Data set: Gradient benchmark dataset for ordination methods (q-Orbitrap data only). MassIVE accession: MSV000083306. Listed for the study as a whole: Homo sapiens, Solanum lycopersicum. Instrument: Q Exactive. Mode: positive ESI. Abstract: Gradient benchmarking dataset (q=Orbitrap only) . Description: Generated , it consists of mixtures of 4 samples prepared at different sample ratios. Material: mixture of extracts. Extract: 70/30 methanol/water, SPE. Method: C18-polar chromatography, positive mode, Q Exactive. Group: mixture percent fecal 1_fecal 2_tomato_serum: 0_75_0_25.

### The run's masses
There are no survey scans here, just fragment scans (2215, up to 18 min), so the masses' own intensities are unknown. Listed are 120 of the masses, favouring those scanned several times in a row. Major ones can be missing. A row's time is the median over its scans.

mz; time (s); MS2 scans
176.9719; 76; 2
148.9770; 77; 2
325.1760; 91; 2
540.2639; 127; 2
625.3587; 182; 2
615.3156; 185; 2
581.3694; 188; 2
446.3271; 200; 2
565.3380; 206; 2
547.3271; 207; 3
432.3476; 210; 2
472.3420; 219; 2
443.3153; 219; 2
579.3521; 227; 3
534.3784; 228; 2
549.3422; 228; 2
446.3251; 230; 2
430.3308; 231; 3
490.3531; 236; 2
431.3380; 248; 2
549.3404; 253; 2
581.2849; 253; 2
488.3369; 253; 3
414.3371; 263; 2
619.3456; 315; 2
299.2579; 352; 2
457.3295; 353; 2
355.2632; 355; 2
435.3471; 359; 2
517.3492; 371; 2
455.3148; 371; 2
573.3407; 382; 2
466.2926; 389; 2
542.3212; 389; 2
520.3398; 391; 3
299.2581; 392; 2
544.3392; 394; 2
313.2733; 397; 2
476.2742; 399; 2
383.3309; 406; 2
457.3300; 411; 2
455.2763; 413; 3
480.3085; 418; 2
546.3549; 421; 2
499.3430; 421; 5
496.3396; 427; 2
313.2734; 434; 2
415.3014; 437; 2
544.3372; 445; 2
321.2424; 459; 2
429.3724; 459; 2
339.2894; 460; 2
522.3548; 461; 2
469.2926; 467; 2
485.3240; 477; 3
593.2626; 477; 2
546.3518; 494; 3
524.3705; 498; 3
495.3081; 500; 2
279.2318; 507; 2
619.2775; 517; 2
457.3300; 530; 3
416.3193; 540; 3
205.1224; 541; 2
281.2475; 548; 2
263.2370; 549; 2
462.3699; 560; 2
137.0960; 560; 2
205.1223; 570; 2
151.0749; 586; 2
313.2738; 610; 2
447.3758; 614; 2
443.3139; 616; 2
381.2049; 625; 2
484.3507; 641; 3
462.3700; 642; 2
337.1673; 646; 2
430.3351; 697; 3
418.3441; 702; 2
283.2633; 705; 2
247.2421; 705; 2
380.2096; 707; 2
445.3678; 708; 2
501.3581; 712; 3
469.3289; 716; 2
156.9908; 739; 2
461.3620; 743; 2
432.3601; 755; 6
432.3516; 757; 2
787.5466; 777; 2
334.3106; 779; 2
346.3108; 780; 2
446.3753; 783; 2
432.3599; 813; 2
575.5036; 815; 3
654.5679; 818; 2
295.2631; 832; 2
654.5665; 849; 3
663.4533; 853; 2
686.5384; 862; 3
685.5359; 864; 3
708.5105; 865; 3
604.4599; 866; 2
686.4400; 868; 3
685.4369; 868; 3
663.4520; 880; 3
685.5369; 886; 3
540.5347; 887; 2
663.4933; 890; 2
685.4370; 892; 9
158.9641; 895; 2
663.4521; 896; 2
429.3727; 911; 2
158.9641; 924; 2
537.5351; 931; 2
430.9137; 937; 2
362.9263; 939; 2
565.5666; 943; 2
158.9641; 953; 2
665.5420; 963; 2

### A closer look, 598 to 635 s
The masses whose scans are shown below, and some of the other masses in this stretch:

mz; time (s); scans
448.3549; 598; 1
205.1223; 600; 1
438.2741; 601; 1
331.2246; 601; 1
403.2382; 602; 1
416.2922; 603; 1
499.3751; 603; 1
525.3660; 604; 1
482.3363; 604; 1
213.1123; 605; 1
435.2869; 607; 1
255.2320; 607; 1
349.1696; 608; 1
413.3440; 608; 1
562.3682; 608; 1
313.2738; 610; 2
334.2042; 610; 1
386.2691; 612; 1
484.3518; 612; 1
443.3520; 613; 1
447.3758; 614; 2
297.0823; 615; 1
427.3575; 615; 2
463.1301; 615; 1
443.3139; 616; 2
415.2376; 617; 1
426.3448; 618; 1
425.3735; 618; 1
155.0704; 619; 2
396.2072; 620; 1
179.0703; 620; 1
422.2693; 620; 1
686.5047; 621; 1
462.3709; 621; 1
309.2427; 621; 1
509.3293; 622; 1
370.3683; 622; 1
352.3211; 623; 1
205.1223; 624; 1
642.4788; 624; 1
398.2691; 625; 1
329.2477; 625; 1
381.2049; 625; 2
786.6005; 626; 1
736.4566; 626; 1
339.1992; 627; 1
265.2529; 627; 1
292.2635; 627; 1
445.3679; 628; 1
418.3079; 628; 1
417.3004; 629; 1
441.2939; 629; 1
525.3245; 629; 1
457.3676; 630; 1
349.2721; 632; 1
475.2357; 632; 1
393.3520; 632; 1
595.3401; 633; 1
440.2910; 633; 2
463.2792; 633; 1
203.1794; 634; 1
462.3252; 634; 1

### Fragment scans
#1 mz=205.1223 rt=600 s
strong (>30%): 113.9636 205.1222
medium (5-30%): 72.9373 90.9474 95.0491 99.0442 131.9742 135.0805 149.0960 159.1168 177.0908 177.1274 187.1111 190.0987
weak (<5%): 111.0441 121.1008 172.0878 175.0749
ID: Ion formula probably C13H17O2+. This spectrum alone may not be enough to confirm it.

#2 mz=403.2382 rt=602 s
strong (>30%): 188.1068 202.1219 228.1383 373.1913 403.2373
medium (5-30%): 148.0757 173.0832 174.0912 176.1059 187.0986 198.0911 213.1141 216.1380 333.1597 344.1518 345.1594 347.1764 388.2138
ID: Ion formula probably C26H31N2O2+. Confidence 0.88.
Annotated peaks: 148.0757 = C9H10NO+ | 173.0832 = C11H11NO+• | 174.0912 = C11H12NO+ | 176.1059 = C11H14NO+ | 187.0986 = C12H13NO+• | 188.1068 = C12H14NO+ | 198.0911 = C13H12NO+ | 202.1219 = C13H16NO+ | 213.1141 = C14H15NO+• | 216.1380 = C14H18NO+ | 228.1383 = C15H18NO+ | 333.1597 = C21H21N2O2+ | 345.1594 = C22H21N2O2+ | 347.1764 = C22H23N2O2+ | 373.1913 = C24H25N2O2+ | 388.2138 = C25H28N2O2+• | 403.2373 = precursor

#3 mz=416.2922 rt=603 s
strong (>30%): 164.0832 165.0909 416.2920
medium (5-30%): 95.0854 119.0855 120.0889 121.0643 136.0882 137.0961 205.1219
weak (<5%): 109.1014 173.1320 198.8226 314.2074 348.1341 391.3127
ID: Ranked ion formulas (unconfirmed): C22H43NO4P+, score 0.60. If right, neutral C22H42NO4P, [M+H]+. Under C22H43NO4P+: assigned ions: 137.0961 C9H13O+, 121.0643 C8H9O+, 119.0855 C9H11+, 95.0854 C7H11+.

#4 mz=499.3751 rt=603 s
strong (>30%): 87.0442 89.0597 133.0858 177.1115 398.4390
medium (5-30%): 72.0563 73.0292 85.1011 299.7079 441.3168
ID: Small ions: 133.0858 C6H13O3+, 89.0597 C4H9O2+, 87.0442 C4H7O2+, 85.1011 C6H13+. Commonly read as 133.0858 (polyethylene glycol unit), 89.0597 (polyethylene glycol unit), though other structures fit. Ranked ion formulas (unconfirmed): C27H51N2O6+, score 0.11.

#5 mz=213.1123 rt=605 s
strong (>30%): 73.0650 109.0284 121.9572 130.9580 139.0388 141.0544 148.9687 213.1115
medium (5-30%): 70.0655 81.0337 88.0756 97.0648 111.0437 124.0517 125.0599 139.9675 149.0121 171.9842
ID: Small ions: 141.0544 C7H9O3+, 139.0388 C7H7O3+, 125.0599 C7H9O2+, 111.0437 C6H7O2+, 109.0284 C6H5O2+, 97.0648 C6H9O+, 88.0756 C4H10NO+, 81.0337 C5H5O+, 73.0650 C4H9O+, 70.0655 C4H8N+. Commonly read as 70.0655 (proline immonium), though other structures fit.

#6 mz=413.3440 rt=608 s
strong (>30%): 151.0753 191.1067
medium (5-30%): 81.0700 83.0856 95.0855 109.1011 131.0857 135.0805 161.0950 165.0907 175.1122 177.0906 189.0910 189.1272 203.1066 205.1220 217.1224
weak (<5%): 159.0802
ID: Small ions: 135.0805 C9H11O+, 131.0857 C10H11+, 109.1011 C8H13+, 95.0855 C7H11+, 83.0856 C6H11+, 81.0700 C6H9+. Ranked ion formulas (unconfirmed): C25H49O2S+, score 0.11.

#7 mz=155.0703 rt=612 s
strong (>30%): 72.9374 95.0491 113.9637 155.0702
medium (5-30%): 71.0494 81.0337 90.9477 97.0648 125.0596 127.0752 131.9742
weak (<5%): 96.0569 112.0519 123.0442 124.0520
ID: Ion formula C8H11O3+; adduct and structure open. Confidence 1.00.
Annotated peaks: 71.0494 = C4H7O+ | 81.0337 = C5H5O+ | 95.0491 = C6H7O+ | 97.0648 = C6H9O+ | 125.0596 = C7H9O2+ | 127.0752 = C7H11O2+ | 155.0702 = precursor

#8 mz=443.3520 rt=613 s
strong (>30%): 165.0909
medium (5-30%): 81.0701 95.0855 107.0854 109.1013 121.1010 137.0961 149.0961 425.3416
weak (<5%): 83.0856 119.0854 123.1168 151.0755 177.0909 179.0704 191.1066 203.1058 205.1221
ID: Ion formula C29H47O3+; adduct and structure open. Confidence 1.00. Likely class: Prenol lipids.
Annotated peaks: 81.0701 = C6H9+ | 83.0856 = C6H11+ | 95.0855 = C7H11+ | 107.0854 = C8H11+ | 109.1013 = C8H13+ | 119.0854 = C9H11+ | 121.1010 = C9H13+ | 137.0961 = C9H13O+ | 149.0961 = C10H13O+ | 151.0755 = C9H11O2+ | 165.0909 = C10H13O2+ | 177.0909 = C11H13O2+ | 203.1058 = C13H15O2+ | 205.1221 = C13H17O2+ | 425.3416 = C29H45O2+

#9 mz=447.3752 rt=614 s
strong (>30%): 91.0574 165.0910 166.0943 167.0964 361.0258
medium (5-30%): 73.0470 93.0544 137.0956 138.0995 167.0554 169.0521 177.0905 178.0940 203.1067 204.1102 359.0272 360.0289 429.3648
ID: Small ions: 137.0956 C9H13O+, 93.0544 C3H9O3+.

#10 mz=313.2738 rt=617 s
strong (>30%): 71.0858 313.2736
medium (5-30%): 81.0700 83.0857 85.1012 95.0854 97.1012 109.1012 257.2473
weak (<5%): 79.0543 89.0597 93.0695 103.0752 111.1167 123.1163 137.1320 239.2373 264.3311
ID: Ion formula C19H37O3+; adduct and structure open. Confidence 1.00. Likely class: Glycerolipids.
Annotated peaks: 71.0858 = C5H11+ | 79.0543 = C6H7+ | 81.0700 = C6H9+ | 83.0857 = C6H11+ | 85.1012 = C6H13+ | 93.0695 = C7H9+ | 95.0854 = C7H11+ | 97.1012 = C7H13+ | 103.0752 = C5H11O2+ | 109.1012 = C8H13+ | 111.1167 = C8H15+ | 123.1163 = C9H15+ | 137.1320 = C10H17+ | 239.2373 = C16H31O+ | 257.2473 = C16H33O2+ | 313.2736 = precursor

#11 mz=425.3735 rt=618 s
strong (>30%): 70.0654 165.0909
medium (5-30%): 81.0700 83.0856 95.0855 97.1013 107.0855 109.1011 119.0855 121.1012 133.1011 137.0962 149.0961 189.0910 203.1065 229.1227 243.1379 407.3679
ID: Ion formula probably C25H49N2O3+. Confidence 0.53.
Annotated peaks: 70.0654 = C4H8N+ | 81.0700 = C6H9+ | 83.0856 = C6H11+ | 95.0855 = C7H11+ | 97.1013 = C7H13+ | 107.0855 = C8H11+ | 109.1011 = C8H13+ | 119.0855 = C9H11+ | 121.1012 = C9H13+ | 133.1011 = C10H13+ | 137.0962 = C9H13O+ | 149.0961 = C10H13O+ | 165.0909 = C10H13O2+ | 189.0910 = C12H13O2+ | 203.1065 = C13H15O2+

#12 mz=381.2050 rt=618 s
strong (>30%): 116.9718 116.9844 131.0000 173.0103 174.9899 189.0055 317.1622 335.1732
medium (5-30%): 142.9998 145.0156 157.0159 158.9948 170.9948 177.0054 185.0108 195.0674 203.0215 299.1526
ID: Unassigned.

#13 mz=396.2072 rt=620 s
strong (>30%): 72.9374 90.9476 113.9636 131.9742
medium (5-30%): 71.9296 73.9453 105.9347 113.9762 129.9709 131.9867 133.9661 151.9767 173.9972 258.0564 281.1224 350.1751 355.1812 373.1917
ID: No confident match or formula.

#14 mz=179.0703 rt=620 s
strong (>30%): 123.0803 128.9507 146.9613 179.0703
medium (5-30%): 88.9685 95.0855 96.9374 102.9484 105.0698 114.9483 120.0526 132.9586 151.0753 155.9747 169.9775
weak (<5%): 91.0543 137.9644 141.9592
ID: Ion formula probably C10H11O3+.

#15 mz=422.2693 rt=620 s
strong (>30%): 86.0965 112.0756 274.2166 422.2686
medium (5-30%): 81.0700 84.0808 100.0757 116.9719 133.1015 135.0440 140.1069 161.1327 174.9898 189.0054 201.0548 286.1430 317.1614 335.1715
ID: C27H36NO3+; most likely C27H35NO3 as [M+H]+. No structure assigned. Confidence 0.76.
Chance of each structure for C27H35NO3 [M+H]+: CC(C)=CCCC1=CCC(C=Cc2ccc3c(c2)OCO3)C(C(=O)N2CCCCC2)C1 (in silico) (10%) | none of these (90%)
Annotated peaks: 81.0700 = C6H9+ | 84.0808 = C5H10N+ | 86.0965 = C5H12N+ | 100.0757 = C5H10NO+ | 112.0756 = C6H10NO+ | 133.1015 = C10H13+ | 135.0440 = C8H7O2+ | 140.1069 = C8H14NO+ | 161.1327 = C12H17+ | 201.0548 = C12H9O3+ | 274.2166 = C18H28NO+ | 286.1430 = C17H20NO3+ | 422.2686 = precursor

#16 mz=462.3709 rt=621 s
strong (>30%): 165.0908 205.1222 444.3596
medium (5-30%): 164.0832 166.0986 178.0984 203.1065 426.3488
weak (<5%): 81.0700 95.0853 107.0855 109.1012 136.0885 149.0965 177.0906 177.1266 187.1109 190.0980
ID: Precursor ion composition C25H53NO4P+; no structure assigned.
Annotated peaks: 149.0965 = C10H13O+ | 444.3596 = C25H51NO3P+

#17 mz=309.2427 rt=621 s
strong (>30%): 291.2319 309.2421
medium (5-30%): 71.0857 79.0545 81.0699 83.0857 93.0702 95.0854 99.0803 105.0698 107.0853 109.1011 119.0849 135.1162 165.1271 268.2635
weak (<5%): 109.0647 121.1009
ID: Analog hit: FA 18:2;O3 | [M+H-2H2O]+ | delta +16.0313 | +CH4. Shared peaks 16, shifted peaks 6. That gives C19H33O3+. The scaffold is a hypothesis.
Annotated peaks: 71.0857 = C5H11+ | 79.0545 = C6H7+ | 81.0699 = C6H9+ | 83.0857 = C6H11+ | 93.0702 = C7H9+ | 95.0854 = C7H11+ | 105.0698 = C8H9+ | 107.0853 = C8H11+ | 109.0647 = C7H9O+ | 109.1011 = C8H13+ | 119.0849 = C9H11+ | 121.1009 = C9H13+ | 135.1162 = C10H15+ | 165.1271 = C11H17O+ | 291.2319 = C19H31O2+ | 309.2421 = precursor

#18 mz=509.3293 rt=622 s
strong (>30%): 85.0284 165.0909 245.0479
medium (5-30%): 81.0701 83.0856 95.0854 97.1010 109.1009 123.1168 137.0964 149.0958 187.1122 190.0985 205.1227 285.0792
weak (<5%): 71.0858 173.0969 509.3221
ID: C29H49O5S+; most likely C29H48O5S as [M+H]+. No structure assigned. Confidence 0.83.
Chance of each structure for C29H48O5S [M+H]+: Cc1c(C)c2c(c(C)c1OS(=O)(=O)O)CCC(C)(C=CCC(C)CCCC(C)CCCC(C)C)O2 (in silico) (10%) | none of these (90%)
Annotated peaks: 81.0701 = C6H9+ | 83.0856 = C6H11+ | 85.0284 = C4H5O2+ | 95.0854 = C7H11+ | 97.1010 = C7H13+ | 109.1009 = C8H13+ | 123.1168 = C9H15+ | 137.0964 = C9H13O+ | 149.0958 = C10H13O+ | 165.0909 = C10H13O2+ | 187.1122 = C13H15O+ | 205.1227 = C13H17O2+ | 245.0479 = C10H13O5S+ | 285.0792 = C13H17O5S+

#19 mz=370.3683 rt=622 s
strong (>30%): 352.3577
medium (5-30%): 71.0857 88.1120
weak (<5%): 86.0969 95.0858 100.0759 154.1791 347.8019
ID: Tentatively 3-hydroxyoctadecanoyl amylamine, CCCCCCCCCCCCCCCC(O)CC(=O)NCCCCC or a related isomer (C23H47NO2, [M+H]+). Confidence 0.50.
Annotated peaks: 71.0857 = C5H11+ | 88.1120 = C5H14N+ | 352.3577 = C23H46NO+

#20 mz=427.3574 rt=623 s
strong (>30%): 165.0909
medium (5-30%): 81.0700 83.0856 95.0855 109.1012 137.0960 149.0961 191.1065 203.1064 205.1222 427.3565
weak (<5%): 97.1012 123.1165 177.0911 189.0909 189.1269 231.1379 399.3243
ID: Ion formula C29H47O2+; adduct and structure open. Confidence 0.94. Likely class: Prenol lipids.
Annotated peaks: 81.0700 = C6H9+ | 83.0856 = C6H11+ | 95.0855 = C7H11+ | 109.1012 = C8H13+ | 137.0960 = C9H13O+ | 149.0961 = C10H13O+ | 165.0909 = C10H13O2+ | 191.1065 = C12H15O2+ | 203.1064 = C13H15O2+ | 205.1222 = C13H17O2+ | 427.3565 = precursor

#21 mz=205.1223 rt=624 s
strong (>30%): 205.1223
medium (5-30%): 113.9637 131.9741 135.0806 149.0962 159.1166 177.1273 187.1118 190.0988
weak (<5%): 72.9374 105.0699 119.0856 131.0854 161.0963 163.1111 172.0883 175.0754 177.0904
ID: Ion formula C13H17O2+; adduct and structure open. Confidence 1.00.
Annotated peaks: 105.0699 = C8H9+ | 119.0856 = C9H11+ | 131.0854 = C10H11+ | 135.0806 = C9H11O+ | 149.0962 = C10H13O+ | 159.1166 = C12H15+ | 161.0963 = C11H13O+ | 163.1111 = C11H15O+ | 172.0883 = C12H12O+• | 175.0754 = C11H11O2+ | 177.0904 = C11H13O2+ | 177.1273 = C12H17O+ | 187.1118 = C13H15O+ | 190.0988 = C12H14O2+• | 205.1223 = precursor

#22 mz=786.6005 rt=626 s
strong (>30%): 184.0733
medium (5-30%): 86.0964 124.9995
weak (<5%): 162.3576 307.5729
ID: Ion formula C44H85NO8P+; adduct and structure open. Confidence 1.00.
Annotated peaks: 86.0964 = C5H12N+ | 124.9995 = C2H6O4P+ | 184.0733 = C5H15NO4P+

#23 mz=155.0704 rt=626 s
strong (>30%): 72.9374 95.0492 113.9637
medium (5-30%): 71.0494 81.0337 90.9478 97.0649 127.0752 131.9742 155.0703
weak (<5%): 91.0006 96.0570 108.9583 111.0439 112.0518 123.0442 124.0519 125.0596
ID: Ion formula C8H11O3+; adduct and structure open. Confidence 1.00.
Annotated peaks: 71.0494 = C4H7O+ | 81.0337 = C5H5O+ | 95.0492 = C6H7O+ | 97.0649 = C6H9O+ | 125.0596 = C7H9O2+ | 127.0752 = C7H11O2+ | 155.0703 = precursor

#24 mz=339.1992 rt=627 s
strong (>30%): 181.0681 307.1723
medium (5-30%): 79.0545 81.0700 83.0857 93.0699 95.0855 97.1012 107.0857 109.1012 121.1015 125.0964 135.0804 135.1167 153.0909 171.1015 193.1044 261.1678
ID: Losses from the precursor: CH4O to 307.1723. Ranked ion formulas (unconfirmed): C19H31O3S+, score 0.86. Under C19H31O3S+: peaks explained: 307.1723 C18H27O2S+, 261.1678 C17H25S+, 193.1044 C12H17S+, 181.0681 C10H13OS+, 171.1015 C9H15O3+, 153.0909 C9H13O2+, 135.1167 C10H15+, 135.0804 C9H11O+, 125.0964 C8H13O+, 121.1015 C9H13+, 109.1012 C8H13+, 107.0857 C8H11+, 97.1012 C7H13+, 95.0855 C7H11+, 93.0699 C7H9+, 83.0857 C6H11+, 81.0700 C6H9+, 79.0545 C6H7+.

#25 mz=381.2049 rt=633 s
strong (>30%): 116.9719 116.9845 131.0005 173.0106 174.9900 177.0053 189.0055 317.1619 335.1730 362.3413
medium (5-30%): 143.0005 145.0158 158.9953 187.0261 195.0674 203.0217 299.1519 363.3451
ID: No annotation.

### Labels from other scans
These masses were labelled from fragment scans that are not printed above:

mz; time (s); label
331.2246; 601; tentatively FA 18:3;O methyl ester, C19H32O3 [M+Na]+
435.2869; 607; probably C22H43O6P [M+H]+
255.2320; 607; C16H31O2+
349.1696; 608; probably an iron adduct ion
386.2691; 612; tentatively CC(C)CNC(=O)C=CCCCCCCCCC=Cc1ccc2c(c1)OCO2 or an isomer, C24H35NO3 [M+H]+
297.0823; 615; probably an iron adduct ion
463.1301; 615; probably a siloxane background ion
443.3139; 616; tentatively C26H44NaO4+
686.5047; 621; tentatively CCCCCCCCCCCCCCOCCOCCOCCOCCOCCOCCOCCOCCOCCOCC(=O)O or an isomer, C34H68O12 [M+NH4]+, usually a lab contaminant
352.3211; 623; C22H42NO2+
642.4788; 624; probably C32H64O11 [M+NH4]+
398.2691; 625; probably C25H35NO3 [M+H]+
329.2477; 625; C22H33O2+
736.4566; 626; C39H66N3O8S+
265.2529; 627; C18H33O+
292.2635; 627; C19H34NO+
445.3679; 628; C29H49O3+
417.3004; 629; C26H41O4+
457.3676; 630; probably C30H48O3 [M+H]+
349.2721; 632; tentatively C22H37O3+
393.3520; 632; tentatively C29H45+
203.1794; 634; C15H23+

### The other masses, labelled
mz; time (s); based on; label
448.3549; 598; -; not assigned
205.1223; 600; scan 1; tentatively C13H17O2+
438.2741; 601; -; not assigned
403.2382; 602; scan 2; tentatively C26H31N2O2+
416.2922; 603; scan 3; not assigned
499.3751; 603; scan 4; not assigned
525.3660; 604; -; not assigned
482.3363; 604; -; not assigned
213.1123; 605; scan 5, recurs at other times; not assigned (perhaps background, or a peak's tail)
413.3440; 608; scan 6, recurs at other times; not assigned (perhaps background, or a peak's tail)
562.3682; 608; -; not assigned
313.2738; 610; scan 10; C19H37O3+
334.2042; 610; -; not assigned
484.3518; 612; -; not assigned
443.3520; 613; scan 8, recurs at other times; C29H47O3+ (perhaps background, or a peak's tail)
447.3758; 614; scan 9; not assigned
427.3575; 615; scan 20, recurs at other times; C29H47O2+ (perhaps background, or a peak's tail)
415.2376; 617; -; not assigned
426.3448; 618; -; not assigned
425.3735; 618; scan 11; tentatively C25H49N2O3+
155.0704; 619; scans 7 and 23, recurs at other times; C8H11O3+ (perhaps background, or a peak's tail)
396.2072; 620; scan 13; not assigned
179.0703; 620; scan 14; tentatively C10H11O3+
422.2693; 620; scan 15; probably C27H35NO3 [M+H]+
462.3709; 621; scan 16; C25H53NO4P+
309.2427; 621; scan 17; C19H33O3+
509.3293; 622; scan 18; probably C29H48O5S [M+H]+
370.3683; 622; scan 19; tentatively 3-hydroxyoctadecanoyl amylamine or an isomer, C23H47NO2 [M+H]+
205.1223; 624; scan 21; C13H17O2+
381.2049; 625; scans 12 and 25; not assigned
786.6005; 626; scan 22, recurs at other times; C44H85NO8P+ (perhaps background, or a peak's tail)
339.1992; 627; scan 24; not assigned
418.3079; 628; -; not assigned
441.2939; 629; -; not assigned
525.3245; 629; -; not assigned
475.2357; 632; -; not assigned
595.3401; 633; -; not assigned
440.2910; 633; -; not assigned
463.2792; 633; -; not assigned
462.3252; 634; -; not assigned